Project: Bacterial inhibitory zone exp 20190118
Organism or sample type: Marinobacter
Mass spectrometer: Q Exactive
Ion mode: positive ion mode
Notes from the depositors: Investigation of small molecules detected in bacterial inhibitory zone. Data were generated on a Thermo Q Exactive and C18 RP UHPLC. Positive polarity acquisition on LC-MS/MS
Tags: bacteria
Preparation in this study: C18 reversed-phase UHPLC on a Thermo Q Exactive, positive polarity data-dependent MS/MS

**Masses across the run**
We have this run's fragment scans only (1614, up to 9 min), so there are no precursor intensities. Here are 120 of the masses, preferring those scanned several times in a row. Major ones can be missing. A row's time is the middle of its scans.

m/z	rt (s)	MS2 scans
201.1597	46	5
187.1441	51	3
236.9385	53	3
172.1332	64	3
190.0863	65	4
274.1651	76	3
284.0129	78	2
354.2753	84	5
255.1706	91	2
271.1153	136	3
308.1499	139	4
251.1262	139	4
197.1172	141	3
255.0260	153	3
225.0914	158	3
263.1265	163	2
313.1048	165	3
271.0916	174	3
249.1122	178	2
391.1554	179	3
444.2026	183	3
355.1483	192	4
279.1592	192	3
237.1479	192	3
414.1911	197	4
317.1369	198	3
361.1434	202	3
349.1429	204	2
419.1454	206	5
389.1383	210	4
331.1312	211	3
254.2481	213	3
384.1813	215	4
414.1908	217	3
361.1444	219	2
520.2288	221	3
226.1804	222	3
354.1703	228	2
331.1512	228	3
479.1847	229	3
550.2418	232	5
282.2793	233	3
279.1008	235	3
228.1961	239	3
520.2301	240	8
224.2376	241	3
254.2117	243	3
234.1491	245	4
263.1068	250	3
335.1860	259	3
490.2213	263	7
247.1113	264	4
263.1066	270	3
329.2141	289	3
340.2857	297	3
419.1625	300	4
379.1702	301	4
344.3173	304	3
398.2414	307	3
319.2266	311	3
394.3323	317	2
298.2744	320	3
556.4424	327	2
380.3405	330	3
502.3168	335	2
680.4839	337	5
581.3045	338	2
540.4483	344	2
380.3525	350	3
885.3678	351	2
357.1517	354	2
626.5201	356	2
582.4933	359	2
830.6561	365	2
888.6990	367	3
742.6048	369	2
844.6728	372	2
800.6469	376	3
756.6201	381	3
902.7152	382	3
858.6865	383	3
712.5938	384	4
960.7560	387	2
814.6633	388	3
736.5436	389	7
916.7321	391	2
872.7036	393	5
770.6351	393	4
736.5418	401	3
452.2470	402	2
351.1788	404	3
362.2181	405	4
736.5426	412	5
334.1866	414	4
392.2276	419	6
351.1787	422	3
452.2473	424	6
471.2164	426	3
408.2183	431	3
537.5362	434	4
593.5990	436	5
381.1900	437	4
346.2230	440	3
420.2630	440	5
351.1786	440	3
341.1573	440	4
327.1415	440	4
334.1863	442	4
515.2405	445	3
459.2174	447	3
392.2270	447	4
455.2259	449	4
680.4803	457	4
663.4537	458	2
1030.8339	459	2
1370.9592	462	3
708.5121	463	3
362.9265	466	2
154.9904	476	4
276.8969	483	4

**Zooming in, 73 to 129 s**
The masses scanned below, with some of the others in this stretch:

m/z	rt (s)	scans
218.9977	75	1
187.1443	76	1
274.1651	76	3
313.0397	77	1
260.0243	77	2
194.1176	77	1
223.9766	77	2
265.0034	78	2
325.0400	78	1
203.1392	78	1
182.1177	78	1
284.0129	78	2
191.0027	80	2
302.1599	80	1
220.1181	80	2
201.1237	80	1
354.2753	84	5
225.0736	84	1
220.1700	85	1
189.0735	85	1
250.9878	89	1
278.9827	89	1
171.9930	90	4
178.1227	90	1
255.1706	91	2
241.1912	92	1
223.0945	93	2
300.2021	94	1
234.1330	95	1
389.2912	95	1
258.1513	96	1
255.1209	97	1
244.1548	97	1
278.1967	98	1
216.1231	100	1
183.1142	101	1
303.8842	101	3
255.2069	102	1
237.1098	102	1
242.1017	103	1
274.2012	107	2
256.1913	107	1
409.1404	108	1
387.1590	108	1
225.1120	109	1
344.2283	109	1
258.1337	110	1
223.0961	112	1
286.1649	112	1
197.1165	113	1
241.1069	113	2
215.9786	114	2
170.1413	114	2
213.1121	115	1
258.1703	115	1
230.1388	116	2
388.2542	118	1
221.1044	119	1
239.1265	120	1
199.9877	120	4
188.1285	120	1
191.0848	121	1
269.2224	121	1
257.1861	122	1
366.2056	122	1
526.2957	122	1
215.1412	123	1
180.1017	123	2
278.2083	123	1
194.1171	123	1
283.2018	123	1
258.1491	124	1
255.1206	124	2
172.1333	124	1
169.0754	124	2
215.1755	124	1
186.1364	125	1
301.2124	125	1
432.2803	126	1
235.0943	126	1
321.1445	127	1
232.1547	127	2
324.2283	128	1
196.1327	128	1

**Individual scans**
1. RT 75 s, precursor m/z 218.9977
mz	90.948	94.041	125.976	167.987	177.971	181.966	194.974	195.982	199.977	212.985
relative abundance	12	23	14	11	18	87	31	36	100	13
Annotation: Likely inorganic or metal-containing ion. Confidence 0.80.

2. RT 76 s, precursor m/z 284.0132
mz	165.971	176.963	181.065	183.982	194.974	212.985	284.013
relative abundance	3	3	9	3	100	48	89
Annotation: Likely inorganic or metal-containing ion. Confidence 0.80.

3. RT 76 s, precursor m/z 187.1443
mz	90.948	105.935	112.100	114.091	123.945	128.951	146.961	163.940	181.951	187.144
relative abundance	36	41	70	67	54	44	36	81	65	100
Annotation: C9H19N2O2+; most likely C9H18N2O2 as [M+H]+. No structure assigned. Much of the strong signal is not assigned to this ion.

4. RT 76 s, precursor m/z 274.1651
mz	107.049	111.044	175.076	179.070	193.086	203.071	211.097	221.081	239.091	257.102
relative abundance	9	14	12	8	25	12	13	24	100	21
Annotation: Ion formula probably C13H24NO5+. The call may need more than this one scan. Much of the strong signal is not assigned to this ion.

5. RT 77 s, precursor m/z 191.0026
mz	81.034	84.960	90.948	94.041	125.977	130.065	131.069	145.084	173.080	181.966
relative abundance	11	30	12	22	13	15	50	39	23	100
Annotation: Probably not a sample metabolite as such: iron adduct ion, FeC8H9NO+. Confidence 0.96.

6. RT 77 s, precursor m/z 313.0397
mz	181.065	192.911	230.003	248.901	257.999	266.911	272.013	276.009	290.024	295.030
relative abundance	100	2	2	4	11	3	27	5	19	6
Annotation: Tentative formulas, best first: C14H9N4O3S+, score 0.19. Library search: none.

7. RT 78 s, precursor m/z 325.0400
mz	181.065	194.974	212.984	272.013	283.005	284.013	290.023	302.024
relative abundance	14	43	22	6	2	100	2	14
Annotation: Tentative formulas, best first: C13H14N2O4PS+, score 0.23. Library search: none.

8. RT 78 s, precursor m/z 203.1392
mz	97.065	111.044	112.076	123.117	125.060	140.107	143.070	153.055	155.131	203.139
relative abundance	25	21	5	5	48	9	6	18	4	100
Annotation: Ion formula probably C9H19N2O3+. This scan alone may not settle the call. Confidence 0.77.
Annotated peaks: m/z 203.139 C9H19N2O3+ (precursor); m/z 143.070 C7H11O3+ loss of C2H8N2; m/z 140.107 C8H14NO+ loss of CH5NO2; m/z 125.060 C7H9O2+; m/z 112.076 C6H10NO+ loss of C3H9NO2; m/z 111.044 C6H7O2+; m/z 97.065 C6H9O+ loss of C3H10N2O2

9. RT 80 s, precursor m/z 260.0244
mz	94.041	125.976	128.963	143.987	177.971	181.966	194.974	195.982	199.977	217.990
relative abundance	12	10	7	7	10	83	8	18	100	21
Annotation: Likely inorganic or metal-containing ion. Confidence 0.80.

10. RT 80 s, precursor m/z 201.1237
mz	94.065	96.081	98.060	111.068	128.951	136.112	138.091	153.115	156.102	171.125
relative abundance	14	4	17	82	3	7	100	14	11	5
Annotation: Ion formula probably C9H17N2O3+. Confidence 0.84.
Annotated peaks: m/z 156.102 C8H14NO2+ loss of CH3NO; m/z 138.091 C8H12NO+ loss of CH5NO2; m/z 98.060 C5H8NO+ loss of C4H9NO2; m/z 94.065 C6H8N+ loss of C3H9NO3

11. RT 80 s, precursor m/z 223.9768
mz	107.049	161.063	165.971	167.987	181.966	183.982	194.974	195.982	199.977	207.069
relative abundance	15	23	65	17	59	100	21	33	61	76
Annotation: Likely inorganic or metal-containing ion. Confidence 0.80.

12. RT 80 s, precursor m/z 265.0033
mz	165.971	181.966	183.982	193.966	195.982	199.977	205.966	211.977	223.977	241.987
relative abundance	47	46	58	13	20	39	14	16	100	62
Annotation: Likely inorganic or metal-containing ion. Confidence 0.80.

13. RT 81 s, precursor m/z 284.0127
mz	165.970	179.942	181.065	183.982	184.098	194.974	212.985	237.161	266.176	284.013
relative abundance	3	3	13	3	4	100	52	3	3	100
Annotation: Likely inorganic or metal-containing ion. Confidence 0.80.

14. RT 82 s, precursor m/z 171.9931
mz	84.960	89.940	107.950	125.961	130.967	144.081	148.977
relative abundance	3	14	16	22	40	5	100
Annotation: Likely inorganic or metal-containing ion. Confidence 0.80.

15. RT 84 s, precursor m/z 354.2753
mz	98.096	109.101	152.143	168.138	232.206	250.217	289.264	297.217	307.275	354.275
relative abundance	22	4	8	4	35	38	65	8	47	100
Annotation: C19H36N3O3+; most likely C19H35N3O3 as [M+H]+. No structure assigned.

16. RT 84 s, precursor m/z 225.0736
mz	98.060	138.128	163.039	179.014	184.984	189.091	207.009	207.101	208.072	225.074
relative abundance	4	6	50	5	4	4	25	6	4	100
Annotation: Ion formula C9H14NaO5+; adduct and structure open. This ion alone may not settle the call.

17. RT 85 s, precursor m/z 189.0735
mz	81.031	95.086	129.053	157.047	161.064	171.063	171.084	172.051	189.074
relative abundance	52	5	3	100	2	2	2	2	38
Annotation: Ion formula probably C6H14NaO5+. Confidence 0.71.
Annotated peaks: m/z 189.074 C6H14NaO5+ (precursor); m/z 157.047 C5H10NaO4+ loss of CH4O; m/z 81.031 C3H6NaO+ loss of C3H8O4

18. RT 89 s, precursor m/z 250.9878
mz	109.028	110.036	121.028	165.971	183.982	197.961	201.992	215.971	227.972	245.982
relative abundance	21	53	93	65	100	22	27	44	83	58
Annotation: Likely inorganic or metal-containing ion. Confidence 0.80.

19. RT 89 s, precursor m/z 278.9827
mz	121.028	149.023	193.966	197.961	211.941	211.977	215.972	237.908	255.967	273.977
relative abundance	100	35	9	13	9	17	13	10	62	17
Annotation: Likely inorganic or metal-containing ion. Confidence 0.80.

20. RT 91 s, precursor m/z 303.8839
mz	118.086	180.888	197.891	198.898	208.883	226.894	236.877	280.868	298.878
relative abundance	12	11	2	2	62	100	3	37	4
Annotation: Likely inorganic or metal-containing ion. Confidence 0.80.

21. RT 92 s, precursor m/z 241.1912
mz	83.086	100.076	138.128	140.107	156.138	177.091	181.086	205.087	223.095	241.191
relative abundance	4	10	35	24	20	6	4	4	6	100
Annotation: Ion formula probably C13H25N2O2+. Confidence 0.80.
Annotated peaks: m/z 241.191 C13H25N2O2+ (precursor); m/z 156.138 C9H18NO+ loss of C4H7NO; m/z 140.107 C8H14NO+ loss of C5H11NO; m/z 138.128 C9H16N+ loss of C4H9NO2; m/z 100.076 C5H10NO+ loss of C8H15NO; m/z 83.086 C6H11+ loss of C7H14N2O2

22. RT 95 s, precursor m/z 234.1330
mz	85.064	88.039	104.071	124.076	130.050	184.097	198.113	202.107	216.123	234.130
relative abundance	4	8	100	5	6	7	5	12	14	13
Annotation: Tentatively Methyl pantothenate, COC(=O)CCNC(=O)C(O)C(C)(C)CO (C10H19NO5, [M+H]+). Confidence 0.63. Class: Carboxylic acids and derivatives.
Structure candidates for C10H19NO5 [M+H]+, most likely first: Methyl pantothenate, COC(=O)CCNC(=O)C(O)C(C)(C)CO: 0.63; not listed: 0.37
Annotated peaks: m/z 216.123 C10H18NO4+ loss of H2O; m/z 202.107 C9H16NO4+ loss of CH4O; m/z 198.113 C10H16NO3+ loss of 2 H2O; m/z 184.097 C9H14NO3+; m/z 130.050 C5H8NO3+ loss of C5H12O2; m/z 124.076 C7H10NO+; m/z 104.071 C4H10NO2+ loss of C6H10O3; m/z 88.039 C3H6NO2+ loss of C7H14O3; m/z 85.064 C5H9O+ loss of C5H11NO4

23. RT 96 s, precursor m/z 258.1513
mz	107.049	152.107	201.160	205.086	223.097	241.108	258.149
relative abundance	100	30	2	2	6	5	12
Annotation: C16H20NO2+; most likely C16H19NO2 as [M+H]+. No structure assigned. Confidence 0.72.
Annotated peaks: m/z 258.149 C16H20NO2+ (precursor); m/z 152.107 C9H14NO+ loss of C7H6O; m/z 107.049 C7H7O+ loss of C9H13NO

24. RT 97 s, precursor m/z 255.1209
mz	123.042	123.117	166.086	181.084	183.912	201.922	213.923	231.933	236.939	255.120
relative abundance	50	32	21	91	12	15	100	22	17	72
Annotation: C11H20NaO5+; most likely C11H20O5 as [M+Na]+. No structure assigned.

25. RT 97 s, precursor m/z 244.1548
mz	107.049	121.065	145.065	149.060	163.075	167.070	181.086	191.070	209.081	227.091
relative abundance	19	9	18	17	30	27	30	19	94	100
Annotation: Ion formula probably C12H22NO4+. The call may need more than this one scan. Much of the strong signal is not assigned to this ion.

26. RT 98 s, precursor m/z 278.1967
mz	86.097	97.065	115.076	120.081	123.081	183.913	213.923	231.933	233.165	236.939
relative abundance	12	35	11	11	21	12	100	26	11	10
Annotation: Small ions: 86.097 C5H12N+. Formula: undetermined. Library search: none.

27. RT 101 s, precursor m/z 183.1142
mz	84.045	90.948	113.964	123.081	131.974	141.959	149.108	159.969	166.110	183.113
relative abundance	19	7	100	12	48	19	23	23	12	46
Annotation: Small ions: 84.045 C4H6NO+. Possible markers: 84.045 (glutamate or glutamine fragment). Formula: undetermined. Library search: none.

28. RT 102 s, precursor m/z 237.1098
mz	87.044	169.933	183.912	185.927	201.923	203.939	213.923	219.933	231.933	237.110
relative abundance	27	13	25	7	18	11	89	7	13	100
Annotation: Likely inorganic or metal-containing ion. Confidence 0.80.

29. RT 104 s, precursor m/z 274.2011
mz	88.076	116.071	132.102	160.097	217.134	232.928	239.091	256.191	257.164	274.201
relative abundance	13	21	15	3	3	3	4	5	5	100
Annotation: Ion formula probably C14H28NO4+. Confidence 0.53.
Annotated peaks: m/z 274.201 C14H28NO4+ (precursor); m/z 256.191 C14H26NO3+ loss of H2O; m/z 160.097 C7H14NO3+ loss of C7H14O; m/z 132.102 C6H14NO2+ loss of C8H14O2; m/z 116.071 C5H10NO2+ loss of C9H18O2; m/z 88.076 C4H10NO+ loss of C10H18O3

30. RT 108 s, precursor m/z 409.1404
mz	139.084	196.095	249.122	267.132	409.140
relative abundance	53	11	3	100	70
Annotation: C17H26N2NaO6S+; most likely C17H26N2O6S as [M+Na]+. No structure assigned. Confidence 0.86. Class: Carboxylic acids and derivatives. This ion alone may not settle the call.
Annotated peaks: m/z 409.140 C17H26N2NaO6S+ (precursor); m/z 267.132 C11H20N2NaO4+ loss of C6H6O2S; m/z 196.095 C8H15NNaO3+; m/z 139.084 C5H12N2NaO+

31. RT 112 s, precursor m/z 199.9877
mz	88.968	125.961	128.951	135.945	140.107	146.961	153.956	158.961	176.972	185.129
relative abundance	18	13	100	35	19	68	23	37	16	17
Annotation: Likely inorganic or metal-containing ion. Confidence 0.80.

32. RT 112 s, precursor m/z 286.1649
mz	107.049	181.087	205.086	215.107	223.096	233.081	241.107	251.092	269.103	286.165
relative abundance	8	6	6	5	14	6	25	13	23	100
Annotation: Ion formula probably C14H24NO5+. Confidence 0.69.
Annotated peaks: m/z 286.165 C14H24NO5+ (precursor); m/z 241.107 C12H17O5+ loss of C2H7N; m/z 223.096 C12H15O4+; m/z 215.107 C14H15O2+; m/z 205.086 C12H13O3+; m/z 181.087 C10H13O3+ loss of C4H11NO2; m/z 107.049 C7H7O+ loss of C7H17NO4

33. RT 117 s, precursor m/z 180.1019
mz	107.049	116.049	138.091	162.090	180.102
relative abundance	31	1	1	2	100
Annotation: Ion formula C10H14NO2+; adduct and structure open. Confidence 0.99.
Annotated peaks: m/z 180.102 C10H14NO2+ (precursor); m/z 162.090 C10H12NO+ loss of H2O; m/z 116.049 C8H6N+; m/z 107.049 C7H7O+ loss of C3H7NO

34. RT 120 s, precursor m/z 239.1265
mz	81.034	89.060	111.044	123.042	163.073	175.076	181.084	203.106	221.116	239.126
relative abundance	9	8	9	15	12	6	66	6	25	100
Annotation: Losses from the precursor: H2O to 221.116. Small ions: 89.060 C4H9O2+. Formula: undetermined. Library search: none.

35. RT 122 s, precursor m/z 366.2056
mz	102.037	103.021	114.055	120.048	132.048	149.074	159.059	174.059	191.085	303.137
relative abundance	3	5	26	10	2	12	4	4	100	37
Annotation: Small ions: 114.055 C5H8NO2+. Tentative formulas, best first: C15H32N3O5S+, score 0.25. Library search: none.

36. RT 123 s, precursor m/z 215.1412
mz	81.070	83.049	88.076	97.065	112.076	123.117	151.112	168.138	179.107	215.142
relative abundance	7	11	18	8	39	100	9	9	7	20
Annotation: Small ions: 123.117 C9H15+, 81.070 C6H9+. Formula: undetermined. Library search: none.

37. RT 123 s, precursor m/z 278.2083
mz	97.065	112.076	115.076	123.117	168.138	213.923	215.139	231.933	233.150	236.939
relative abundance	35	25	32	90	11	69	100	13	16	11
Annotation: Losses from the precursor: C2H7N to 233.150. Small ions: 123.117 C9H15+. Formula: undetermined. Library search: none.

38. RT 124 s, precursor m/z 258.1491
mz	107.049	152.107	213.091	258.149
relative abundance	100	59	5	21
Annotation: C16H20NO2+; most likely C16H19NO2 as [M+H]+. No structure assigned. Confidence 0.92.
Annotated peaks: m/z 258.149 C16H20NO2+ (precursor); m/z 213.091 C14H13O2+ loss of C2H7N; m/z 152.107 C9H14NO+ loss of C7H6O; m/z 107.049 C7H7O+ loss of C9H13NO

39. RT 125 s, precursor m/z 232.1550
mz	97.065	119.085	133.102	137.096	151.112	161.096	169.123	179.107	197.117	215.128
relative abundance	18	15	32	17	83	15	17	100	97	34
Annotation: Ion formula C11H22NO4+; adduct and structure open. Confidence 1.00.
Annotated peaks: m/z 215.128 C11H19O4+ loss of NH3; m/z 197.117 C11H17O3+ loss of H2O + NH3; m/z 179.107 C11H15O2+ loss of 2 H2O + NH3; m/z 169.123 C10H17O2+ loss of CH5NO2; m/z 161.096 C11H13O+; m/z 151.112 C10H15O+; m/z 137.096 C9H13O+; m/z 133.102 C10H13+; m/z 119.085 C9H11+; m/z 97.065 C6H9O+ loss of C5H13NO3

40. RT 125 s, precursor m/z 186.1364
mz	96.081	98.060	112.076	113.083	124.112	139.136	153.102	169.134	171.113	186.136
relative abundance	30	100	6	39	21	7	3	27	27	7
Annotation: Small ions: 124.112 C8H14N+. Formula: undetermined. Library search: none.

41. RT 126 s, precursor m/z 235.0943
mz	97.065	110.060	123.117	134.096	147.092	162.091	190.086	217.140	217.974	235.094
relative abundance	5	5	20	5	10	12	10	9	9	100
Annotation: Ion formula C11H16NaO4+; adduct and structure open. This ion alone may not settle the call.

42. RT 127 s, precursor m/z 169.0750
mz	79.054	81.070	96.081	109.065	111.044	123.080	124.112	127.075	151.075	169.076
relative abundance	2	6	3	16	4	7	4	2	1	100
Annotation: Small ions: 96.081 C6H10N+, 79.054 C6H7+. Formula: undetermined. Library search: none.

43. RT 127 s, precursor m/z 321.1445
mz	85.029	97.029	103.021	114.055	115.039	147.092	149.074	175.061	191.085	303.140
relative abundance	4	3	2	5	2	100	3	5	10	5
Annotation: C16H21N2O5+; most likely C16H20N2O5 as [M+H]+. No structure assigned. Confidence 0.74. Class: Nucleoside and nucleotide analogues.
Structure candidates for C16H20N2O5 [M+H]+, most likely first: CC(=O)OC1C(O)C(CO)OC1n1cnc2cc(C)c(C)cc21 (in silico): 0.13; not listed: 0.87
Annotated peaks: m/z 191.085 C15H11+; m/z 175.061 C7H11O5+ loss of C9H10N2; m/z 147.092 C9H11N2+ loss of C7H10O5; m/z 114.055 C5H8NO2+

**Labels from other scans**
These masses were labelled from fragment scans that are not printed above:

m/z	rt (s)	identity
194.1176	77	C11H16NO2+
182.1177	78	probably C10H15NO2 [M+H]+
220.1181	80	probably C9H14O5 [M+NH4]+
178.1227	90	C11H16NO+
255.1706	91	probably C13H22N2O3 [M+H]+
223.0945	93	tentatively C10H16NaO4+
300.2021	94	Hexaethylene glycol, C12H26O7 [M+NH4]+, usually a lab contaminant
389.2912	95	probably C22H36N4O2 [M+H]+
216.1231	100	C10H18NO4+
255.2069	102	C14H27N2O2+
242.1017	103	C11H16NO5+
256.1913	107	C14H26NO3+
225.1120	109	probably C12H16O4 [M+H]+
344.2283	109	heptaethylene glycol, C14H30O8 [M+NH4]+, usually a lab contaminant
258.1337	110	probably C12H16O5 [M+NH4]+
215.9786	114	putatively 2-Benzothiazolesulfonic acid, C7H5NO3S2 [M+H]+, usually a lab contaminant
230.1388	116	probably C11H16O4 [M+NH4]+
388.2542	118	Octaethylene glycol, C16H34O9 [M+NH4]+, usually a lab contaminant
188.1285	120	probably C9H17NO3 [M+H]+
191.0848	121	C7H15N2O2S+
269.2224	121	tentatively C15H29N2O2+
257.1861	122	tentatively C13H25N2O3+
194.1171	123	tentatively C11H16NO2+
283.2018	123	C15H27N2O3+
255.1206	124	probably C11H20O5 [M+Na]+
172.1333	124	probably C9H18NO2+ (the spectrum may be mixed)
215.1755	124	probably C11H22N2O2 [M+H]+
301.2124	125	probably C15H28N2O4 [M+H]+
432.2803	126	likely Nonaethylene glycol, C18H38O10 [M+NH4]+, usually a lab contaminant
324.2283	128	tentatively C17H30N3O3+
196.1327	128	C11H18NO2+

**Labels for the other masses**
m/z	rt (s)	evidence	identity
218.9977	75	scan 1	probably an inorganic or metal-containing ion
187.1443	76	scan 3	probably C9H18N2O2 [M+H]+ (the spectrum may be mixed)
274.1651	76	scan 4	tentatively C13H24NO5+ (the spectrum may be mixed)
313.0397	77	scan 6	unlabelled
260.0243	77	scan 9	probably an inorganic or metal-containing ion
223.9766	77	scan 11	probably an inorganic or metal-containing ion
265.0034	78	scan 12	probably an inorganic or metal-containing ion
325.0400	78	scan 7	unlabelled
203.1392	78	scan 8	tentatively C9H19N2O3+
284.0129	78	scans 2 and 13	probably an inorganic or metal-containing ion
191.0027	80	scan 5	probably an iron adduct ion
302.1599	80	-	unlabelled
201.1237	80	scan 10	tentatively C9H17N2O3+
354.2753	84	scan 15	probably C19H35N3O3 [M+H]+
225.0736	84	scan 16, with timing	probably [M+Na]+ of the molecule that gives 220.1181 (C9H14O5)
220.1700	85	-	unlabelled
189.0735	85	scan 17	tentatively C6H14NaO5+
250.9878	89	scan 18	probably an inorganic or metal-containing ion
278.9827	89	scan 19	probably an inorganic or metal-containing ion
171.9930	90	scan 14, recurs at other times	probably an inorganic or metal-containing ion (perhaps background, or a peak's tail)
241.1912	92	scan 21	tentatively C13H25N2O2+
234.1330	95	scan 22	tentatively Methyl pantothenate, C10H19NO5 [M+H]+
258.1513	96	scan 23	probably C16H19NO2 [M+H]+
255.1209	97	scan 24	probably C11H20O5 [M+Na]+
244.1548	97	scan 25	tentatively C12H22NO4+ (the spectrum may be mixed)
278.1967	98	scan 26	unlabelled
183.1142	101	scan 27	unlabelled
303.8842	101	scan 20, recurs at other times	probably an inorganic or metal-containing ion (perhaps background, or a peak's tail)
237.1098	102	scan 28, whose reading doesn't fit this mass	unlabelled
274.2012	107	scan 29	tentatively C14H28NO4+
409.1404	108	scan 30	probably C17H26N2O6S [M+Na]+
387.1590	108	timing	probably [M+H]+ of the molecule that gives 409.1404 (C17H26N2O6S)
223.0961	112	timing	probably [M+H-H2O]+ of the molecule that gives 258.1337 (C12H16O5)
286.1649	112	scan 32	tentatively C14H24NO5+
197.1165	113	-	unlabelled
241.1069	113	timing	probably [M+H]+ of the molecule that gives 258.1337 (C12H16O5)
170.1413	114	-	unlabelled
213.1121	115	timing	probably [M+H]+ of the molecule that gives 230.1388 (C11H16O4)
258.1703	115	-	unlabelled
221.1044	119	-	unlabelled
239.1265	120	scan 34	unlabelled
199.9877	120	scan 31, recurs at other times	probably an inorganic or metal-containing ion (perhaps background, or a peak's tail)
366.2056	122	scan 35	unlabelled
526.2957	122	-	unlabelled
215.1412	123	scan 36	unlabelled
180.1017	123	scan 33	C10H14NO2+
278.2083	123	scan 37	unlabelled
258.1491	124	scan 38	probably C16H19NO2 [M+H]+
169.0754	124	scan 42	unlabelled
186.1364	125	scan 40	unlabelled
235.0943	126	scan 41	probably C11H16NaO4+
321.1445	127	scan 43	probably C16H20N2O5 [M+H]+
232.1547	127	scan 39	C11H22NO4+

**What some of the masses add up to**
- At 80 s, 2 masses probably come from one molecule, C9H14O5: 220.1181 [M+NH4]+ and 225.0736 [M+Na]+.
- At 108 s, 2 masses probably come from one molecule, C17H26N2O6S: 409.1404 [M+Na]+ and 387.1590 [M+H]+.
- At 110 s, 3 masses probably come from one molecule, C12H16O5: 258.1337 [M+NH4]+, 241.1069 [M+H]+ and 223.0961 [M+H-H2O]+.
- At 116 s, 2 masses probably come from one molecule, C11H16O4: 230.1388 [M+NH4]+ and 213.1121 [M+H]+.